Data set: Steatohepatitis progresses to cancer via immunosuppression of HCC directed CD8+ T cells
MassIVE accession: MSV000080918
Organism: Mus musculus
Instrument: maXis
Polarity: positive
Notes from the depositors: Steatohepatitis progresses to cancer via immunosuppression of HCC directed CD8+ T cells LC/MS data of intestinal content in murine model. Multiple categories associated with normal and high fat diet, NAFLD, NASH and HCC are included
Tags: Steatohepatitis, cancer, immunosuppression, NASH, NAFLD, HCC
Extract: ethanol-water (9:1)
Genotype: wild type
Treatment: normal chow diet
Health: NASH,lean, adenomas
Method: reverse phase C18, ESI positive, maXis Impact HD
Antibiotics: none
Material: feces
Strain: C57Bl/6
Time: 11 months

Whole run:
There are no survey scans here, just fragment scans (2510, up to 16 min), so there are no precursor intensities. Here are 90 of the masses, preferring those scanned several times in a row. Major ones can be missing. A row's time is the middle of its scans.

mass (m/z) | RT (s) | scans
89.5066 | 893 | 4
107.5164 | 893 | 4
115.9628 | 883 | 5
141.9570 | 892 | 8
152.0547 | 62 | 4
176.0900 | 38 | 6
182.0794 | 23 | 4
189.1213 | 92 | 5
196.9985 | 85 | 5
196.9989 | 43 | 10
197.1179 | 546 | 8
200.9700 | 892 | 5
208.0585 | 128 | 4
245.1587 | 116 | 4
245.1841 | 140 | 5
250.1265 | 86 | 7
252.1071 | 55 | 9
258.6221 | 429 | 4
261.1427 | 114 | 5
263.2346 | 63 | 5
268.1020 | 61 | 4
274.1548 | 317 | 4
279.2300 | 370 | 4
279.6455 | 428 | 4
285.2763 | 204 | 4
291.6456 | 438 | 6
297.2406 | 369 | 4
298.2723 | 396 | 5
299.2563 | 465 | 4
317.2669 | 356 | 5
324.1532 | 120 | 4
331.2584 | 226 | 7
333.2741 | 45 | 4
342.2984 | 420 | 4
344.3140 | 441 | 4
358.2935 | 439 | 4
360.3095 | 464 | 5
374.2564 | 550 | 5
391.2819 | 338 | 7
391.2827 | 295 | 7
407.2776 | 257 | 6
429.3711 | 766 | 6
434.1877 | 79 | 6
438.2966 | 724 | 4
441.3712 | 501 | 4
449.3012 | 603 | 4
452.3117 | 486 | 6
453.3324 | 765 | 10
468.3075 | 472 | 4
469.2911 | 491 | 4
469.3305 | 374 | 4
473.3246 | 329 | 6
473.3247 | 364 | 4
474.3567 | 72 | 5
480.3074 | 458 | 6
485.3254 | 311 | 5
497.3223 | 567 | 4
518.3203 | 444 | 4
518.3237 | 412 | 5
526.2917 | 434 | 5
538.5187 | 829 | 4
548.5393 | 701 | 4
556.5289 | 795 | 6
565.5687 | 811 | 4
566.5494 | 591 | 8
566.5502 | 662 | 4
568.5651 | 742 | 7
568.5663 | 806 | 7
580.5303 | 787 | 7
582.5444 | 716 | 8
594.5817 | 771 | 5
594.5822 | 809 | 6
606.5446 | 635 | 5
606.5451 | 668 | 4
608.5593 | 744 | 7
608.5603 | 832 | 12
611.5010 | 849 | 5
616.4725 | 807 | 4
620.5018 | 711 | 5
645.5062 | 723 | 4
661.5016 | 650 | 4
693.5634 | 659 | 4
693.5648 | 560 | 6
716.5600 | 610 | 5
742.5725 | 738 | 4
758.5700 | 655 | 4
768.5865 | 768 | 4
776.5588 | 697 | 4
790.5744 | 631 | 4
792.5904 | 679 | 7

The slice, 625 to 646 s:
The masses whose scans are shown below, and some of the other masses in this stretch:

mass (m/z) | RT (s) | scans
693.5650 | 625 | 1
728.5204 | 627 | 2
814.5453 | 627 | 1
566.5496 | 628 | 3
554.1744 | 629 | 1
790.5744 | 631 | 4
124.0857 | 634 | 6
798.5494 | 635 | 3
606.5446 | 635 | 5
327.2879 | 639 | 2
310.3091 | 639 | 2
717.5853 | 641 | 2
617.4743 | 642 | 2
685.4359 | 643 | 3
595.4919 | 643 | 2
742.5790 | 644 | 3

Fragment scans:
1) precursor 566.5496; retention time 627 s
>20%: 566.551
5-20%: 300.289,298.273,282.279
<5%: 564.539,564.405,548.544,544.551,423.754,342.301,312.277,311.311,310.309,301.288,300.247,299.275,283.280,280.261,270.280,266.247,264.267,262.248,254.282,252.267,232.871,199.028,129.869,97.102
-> Ion formula probably C36H72NO3+. Confidence 0.77.
Peaks:
- m/z 566.551 C36H72NO3+ precursor
- m/z 310.309 C20H40NO+
- m/z 301.288 C22H37+
- m/z 300.289 C18H38NO2+
- m/z 298.273 C18H36NO2+
- m/z 282.279 C18H36NO+
- m/z 280.261 C18H34NO+
- m/z 266.247 C17H32NO+
- m/z 264.267 C18H34N+
- m/z 254.282 C17H36N+
- m/z 252.267 C17H34N+
- m/z 97.102 C7H13+

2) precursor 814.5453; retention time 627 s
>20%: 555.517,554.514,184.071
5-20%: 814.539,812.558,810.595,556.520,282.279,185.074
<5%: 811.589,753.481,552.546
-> Probably PI-Cer 34:0;O4, C40H80NO13P, as [M+H]+. Confidence 0.77.
Peaks:
- m/z 814.539 C40H81NO13P+ precursor
- m/z 753.481 C38H74O12P+ (loss of C2H7NO)
- m/z 282.279 C18H36NO+
- m/z 184.071 C5H15NO4P+

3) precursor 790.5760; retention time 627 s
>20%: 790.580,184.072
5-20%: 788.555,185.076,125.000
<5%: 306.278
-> Ion formula probably C44H82NNaO7P+. Confidence 0.74.
Peaks:
- m/z 306.278 C20H36NO+

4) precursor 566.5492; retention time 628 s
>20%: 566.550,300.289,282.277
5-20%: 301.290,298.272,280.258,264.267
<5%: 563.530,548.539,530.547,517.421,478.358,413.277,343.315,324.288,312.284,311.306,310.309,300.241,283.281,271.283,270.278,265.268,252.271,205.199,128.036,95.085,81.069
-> Fragments are those of a ceramide. Mass fits Cer 18:1;O2/18:0, C36H71NO3, as [M+H]+. Double-bond positions are not determined.
Peaks:
- m/z 566.550 C36H72NO3+ precursor
- m/z 548.539 C36H70NO2+ (loss of H2O)
- m/z 343.315 C21H43O3+
- m/z 324.288 C20H38NO2+
- m/z 312.284 C19H38NO2+
- m/z 310.309 C20H40NO+
- m/z 300.289 C18H38NO2+
- m/z 298.272 C18H36NO2+
- m/z 282.277 C18H36NO+
- m/z 280.258 C18H34NO+
- m/z 270.278 C17H36NO+
- m/z 264.267 C18H34N+
- m/z 95.085 C7H11+
- m/z 81.069 C6H9+

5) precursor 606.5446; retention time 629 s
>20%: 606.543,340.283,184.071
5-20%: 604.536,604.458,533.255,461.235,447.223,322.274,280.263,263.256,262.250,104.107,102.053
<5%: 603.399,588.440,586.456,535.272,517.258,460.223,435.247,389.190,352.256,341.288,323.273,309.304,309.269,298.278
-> By mass alone: 104.107 C5H14NO+, 102.053 C4H8NO2+. No formula scored well. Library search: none.

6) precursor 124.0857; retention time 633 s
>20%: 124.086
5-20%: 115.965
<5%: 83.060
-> Ion formula C6H10N3+; adduct and structure open. A better scan would help confirm this.

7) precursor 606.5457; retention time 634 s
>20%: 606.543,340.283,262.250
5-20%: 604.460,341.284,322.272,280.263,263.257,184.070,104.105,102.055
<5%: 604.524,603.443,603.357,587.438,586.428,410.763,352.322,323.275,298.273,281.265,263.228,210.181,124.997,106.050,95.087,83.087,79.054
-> By mass alone: 104.105 C5H14NO+, 102.055 C4H8NO2+, 79.054 C6H7+. Candidate ion formulas, none certain: C38H72NO4+ 0.42. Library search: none.

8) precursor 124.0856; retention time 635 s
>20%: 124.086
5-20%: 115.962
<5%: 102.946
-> Ion formula probably C6H10N3+. A better scan would help confirm this.

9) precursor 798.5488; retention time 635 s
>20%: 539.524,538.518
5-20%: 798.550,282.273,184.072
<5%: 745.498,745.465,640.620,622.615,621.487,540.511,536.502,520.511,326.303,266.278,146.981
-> Probably PI-Cer 34:0;O3, C40H80NO12P, as [M+H]+. A better scan would help confirm this. Confidence 0.70.
Peaks:
- m/z 798.550 C40H81NO12P+ precursor
- m/z 540.511 C37H66NO+
- m/z 538.518 C34H68NO3+
- m/z 536.502 C34H66NO3+
- m/z 326.303 C20H40NO2+

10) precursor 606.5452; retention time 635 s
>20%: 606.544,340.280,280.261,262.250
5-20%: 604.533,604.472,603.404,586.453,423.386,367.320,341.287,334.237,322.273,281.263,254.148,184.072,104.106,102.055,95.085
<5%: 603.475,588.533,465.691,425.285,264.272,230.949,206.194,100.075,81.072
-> Mass differences fit H2O to 588.533. Candidate ion formulas, none certain: C38H72NO4+ 0.84. Top candidate: [M+H]+ of C38H71NO4. Under C38H72NO4+: fragment formulas: 588.533 C38H70NO3+, 367.320 C23H43O3+, 340.280 C20H38NO3+, 322.273 C20H36NO2+, 280.261 C18H34NO+, 262.250 C18H32N+, 104.106 C5H14NO+, 102.055 C4H8NO2+, 100.075 C5H10NO+, 95.085 C7H11+. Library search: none.

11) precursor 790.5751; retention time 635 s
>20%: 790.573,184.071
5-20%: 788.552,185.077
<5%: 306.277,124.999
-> Ion formula probably C44H82NNaO7P+. Confidence 0.74. Class: Glycerophospholipids.

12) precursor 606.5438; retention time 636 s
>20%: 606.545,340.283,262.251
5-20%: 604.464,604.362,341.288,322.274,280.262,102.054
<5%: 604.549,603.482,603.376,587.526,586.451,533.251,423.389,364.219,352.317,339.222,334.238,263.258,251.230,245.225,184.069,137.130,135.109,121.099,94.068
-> Ion formula probably C38H72NO4+. Confidence 0.71.
Peaks:
- m/z 606.545 C38H72NO4+ precursor
- m/z 352.317 C22H42NO2+
- m/z 340.283 C20H38NO3+
- m/z 322.274 C20H36NO2+
- m/z 280.262 C18H34NO+
- m/z 262.251 C18H32N+
- m/z 245.225 C18H29+
- m/z 137.130 C10H17+
- m/z 121.099 C9H13+
- m/z 102.054 C4H8NO2+

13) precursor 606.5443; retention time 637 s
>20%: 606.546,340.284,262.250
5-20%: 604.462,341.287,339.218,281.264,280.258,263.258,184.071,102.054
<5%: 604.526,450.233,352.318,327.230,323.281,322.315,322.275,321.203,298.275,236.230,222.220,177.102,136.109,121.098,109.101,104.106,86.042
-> Candidate ion formulas, none certain: C38H72NO4+ 0.88. Top candidate: [M+H]+ of C38H71NO4. Under C38H72NO4+: assigned product ions: 352.318 C22H42NO2+, 340.284 C20H38NO3+, 327.230 C22H31O2+, 321.203 C19H29O4+, 280.258 C18H34NO+, 262.250 C18H32N+, 222.220 C15H28N+, 109.101 C8H13+, 104.106 C5H14NO+, 102.054 C4H8NO2+. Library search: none.

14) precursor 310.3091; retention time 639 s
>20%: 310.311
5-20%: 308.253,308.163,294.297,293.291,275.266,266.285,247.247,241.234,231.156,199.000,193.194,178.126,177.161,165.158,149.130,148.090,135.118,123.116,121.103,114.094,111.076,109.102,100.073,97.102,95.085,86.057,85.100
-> Ion formula C20H40NO+; adduct and structure open. A better scan would help confirm this.

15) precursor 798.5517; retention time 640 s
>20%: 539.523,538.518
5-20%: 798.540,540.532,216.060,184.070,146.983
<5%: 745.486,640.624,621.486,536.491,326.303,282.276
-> Tentatively the lipid PI-Cer 34:0;O3 (C40H80NO12P, [M+H]+). A better scan would help confirm this. Confidence 0.64.
Peaks:
- m/z 798.540 C40H81NO12P+ precursor
- m/z 540.532 C34H70NO3+
- m/z 538.518 C34H68NO3+
- m/z 326.303 C20H40NO2+
- m/z 282.276 C18H36NO+
- m/z 216.060 C5H15NO6P+
- m/z 184.070 C5H15NO4P+
- m/z 146.983 C4H4O4P+

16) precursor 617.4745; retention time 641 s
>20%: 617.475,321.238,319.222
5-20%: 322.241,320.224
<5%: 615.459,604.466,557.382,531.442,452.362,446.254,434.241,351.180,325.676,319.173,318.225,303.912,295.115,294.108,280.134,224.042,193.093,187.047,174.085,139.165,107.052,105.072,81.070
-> Likely formula C36H66O6 ([M+Na]+, ion C36H66NaO6+). Confidence 0.74.

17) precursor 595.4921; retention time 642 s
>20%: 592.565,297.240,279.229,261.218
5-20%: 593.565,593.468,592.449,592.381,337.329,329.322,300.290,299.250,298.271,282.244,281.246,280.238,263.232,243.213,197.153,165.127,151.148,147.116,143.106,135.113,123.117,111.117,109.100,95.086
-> Comes out with scan 16, and the two masses fit one molecule, C36H66O6, as [M+Na]+ there and [M+H]+ here. That would make the ion C36H67O6+.
Peaks:
- m/z 297.240 C18H33O3+
- m/z 281.246 C18H33O2+
- m/z 279.229 C18H31O2+
- m/z 261.218 C18H29O+
- m/z 197.153 C12H21O2+
- m/z 165.127 C11H17O+
- m/z 151.148 C11H19+
- m/z 147.116 C11H15+
- m/z 143.106 C8H15O2+
- m/z 123.117 C9H15+
- m/z 111.117 C8H15+
- m/z 109.100 C8H13+
- m/z 95.086 C7H11+
Possible structures for C36H66O6 [M+H]+ (probability):
- CCCCCCC(O)CC1OC1CCCCCCCC(=O)OC(CC=CCCCCCCCC(=O)O)CCCCCC, p=7%
- not listed, p=93%

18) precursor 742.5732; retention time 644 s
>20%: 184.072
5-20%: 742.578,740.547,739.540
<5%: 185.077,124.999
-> [M+H]+ of PC O-34:3, C42H80NO7P (rule-based lipid annotation).
Peaks:
- m/z 184.072 C5H15NO4P+
- m/z 124.999 C2H6O4P+

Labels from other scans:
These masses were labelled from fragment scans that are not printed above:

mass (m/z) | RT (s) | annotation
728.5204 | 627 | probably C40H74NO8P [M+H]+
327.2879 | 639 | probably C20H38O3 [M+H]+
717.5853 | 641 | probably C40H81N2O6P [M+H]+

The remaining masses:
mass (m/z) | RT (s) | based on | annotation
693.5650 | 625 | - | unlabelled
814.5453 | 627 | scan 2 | likely PI-Cer 34:0;O4, C40H80NO13P [M+H]+
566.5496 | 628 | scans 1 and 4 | Cer 18:1;O2/18:0, C36H71NO3 [M+H]+
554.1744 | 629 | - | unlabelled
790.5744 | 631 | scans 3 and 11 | tentatively C44H82NNaO7P+
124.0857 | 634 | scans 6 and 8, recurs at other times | probably C6H10N3+ (perhaps background, or a peak's tail)
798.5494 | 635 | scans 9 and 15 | likely PI-Cer 34:0;O3, C40H80NO12P [M+H]+
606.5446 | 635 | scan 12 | tentatively C38H72NO4+
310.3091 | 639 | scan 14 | probably C20H40NO+
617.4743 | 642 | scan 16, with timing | probably [M+Na]+ of the molecule that gives 595.4919 (C36H66O6)
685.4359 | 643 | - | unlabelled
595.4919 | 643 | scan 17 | probably C36H66O6 [M+H]+
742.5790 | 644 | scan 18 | PC O-34:3, C42H80NO7P [M+H]+

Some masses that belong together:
- At 643 s, 2 masses probably come from one molecule, C36H66O6: 595.4919 [M+H]+ and 617.4743 [M+Na]+.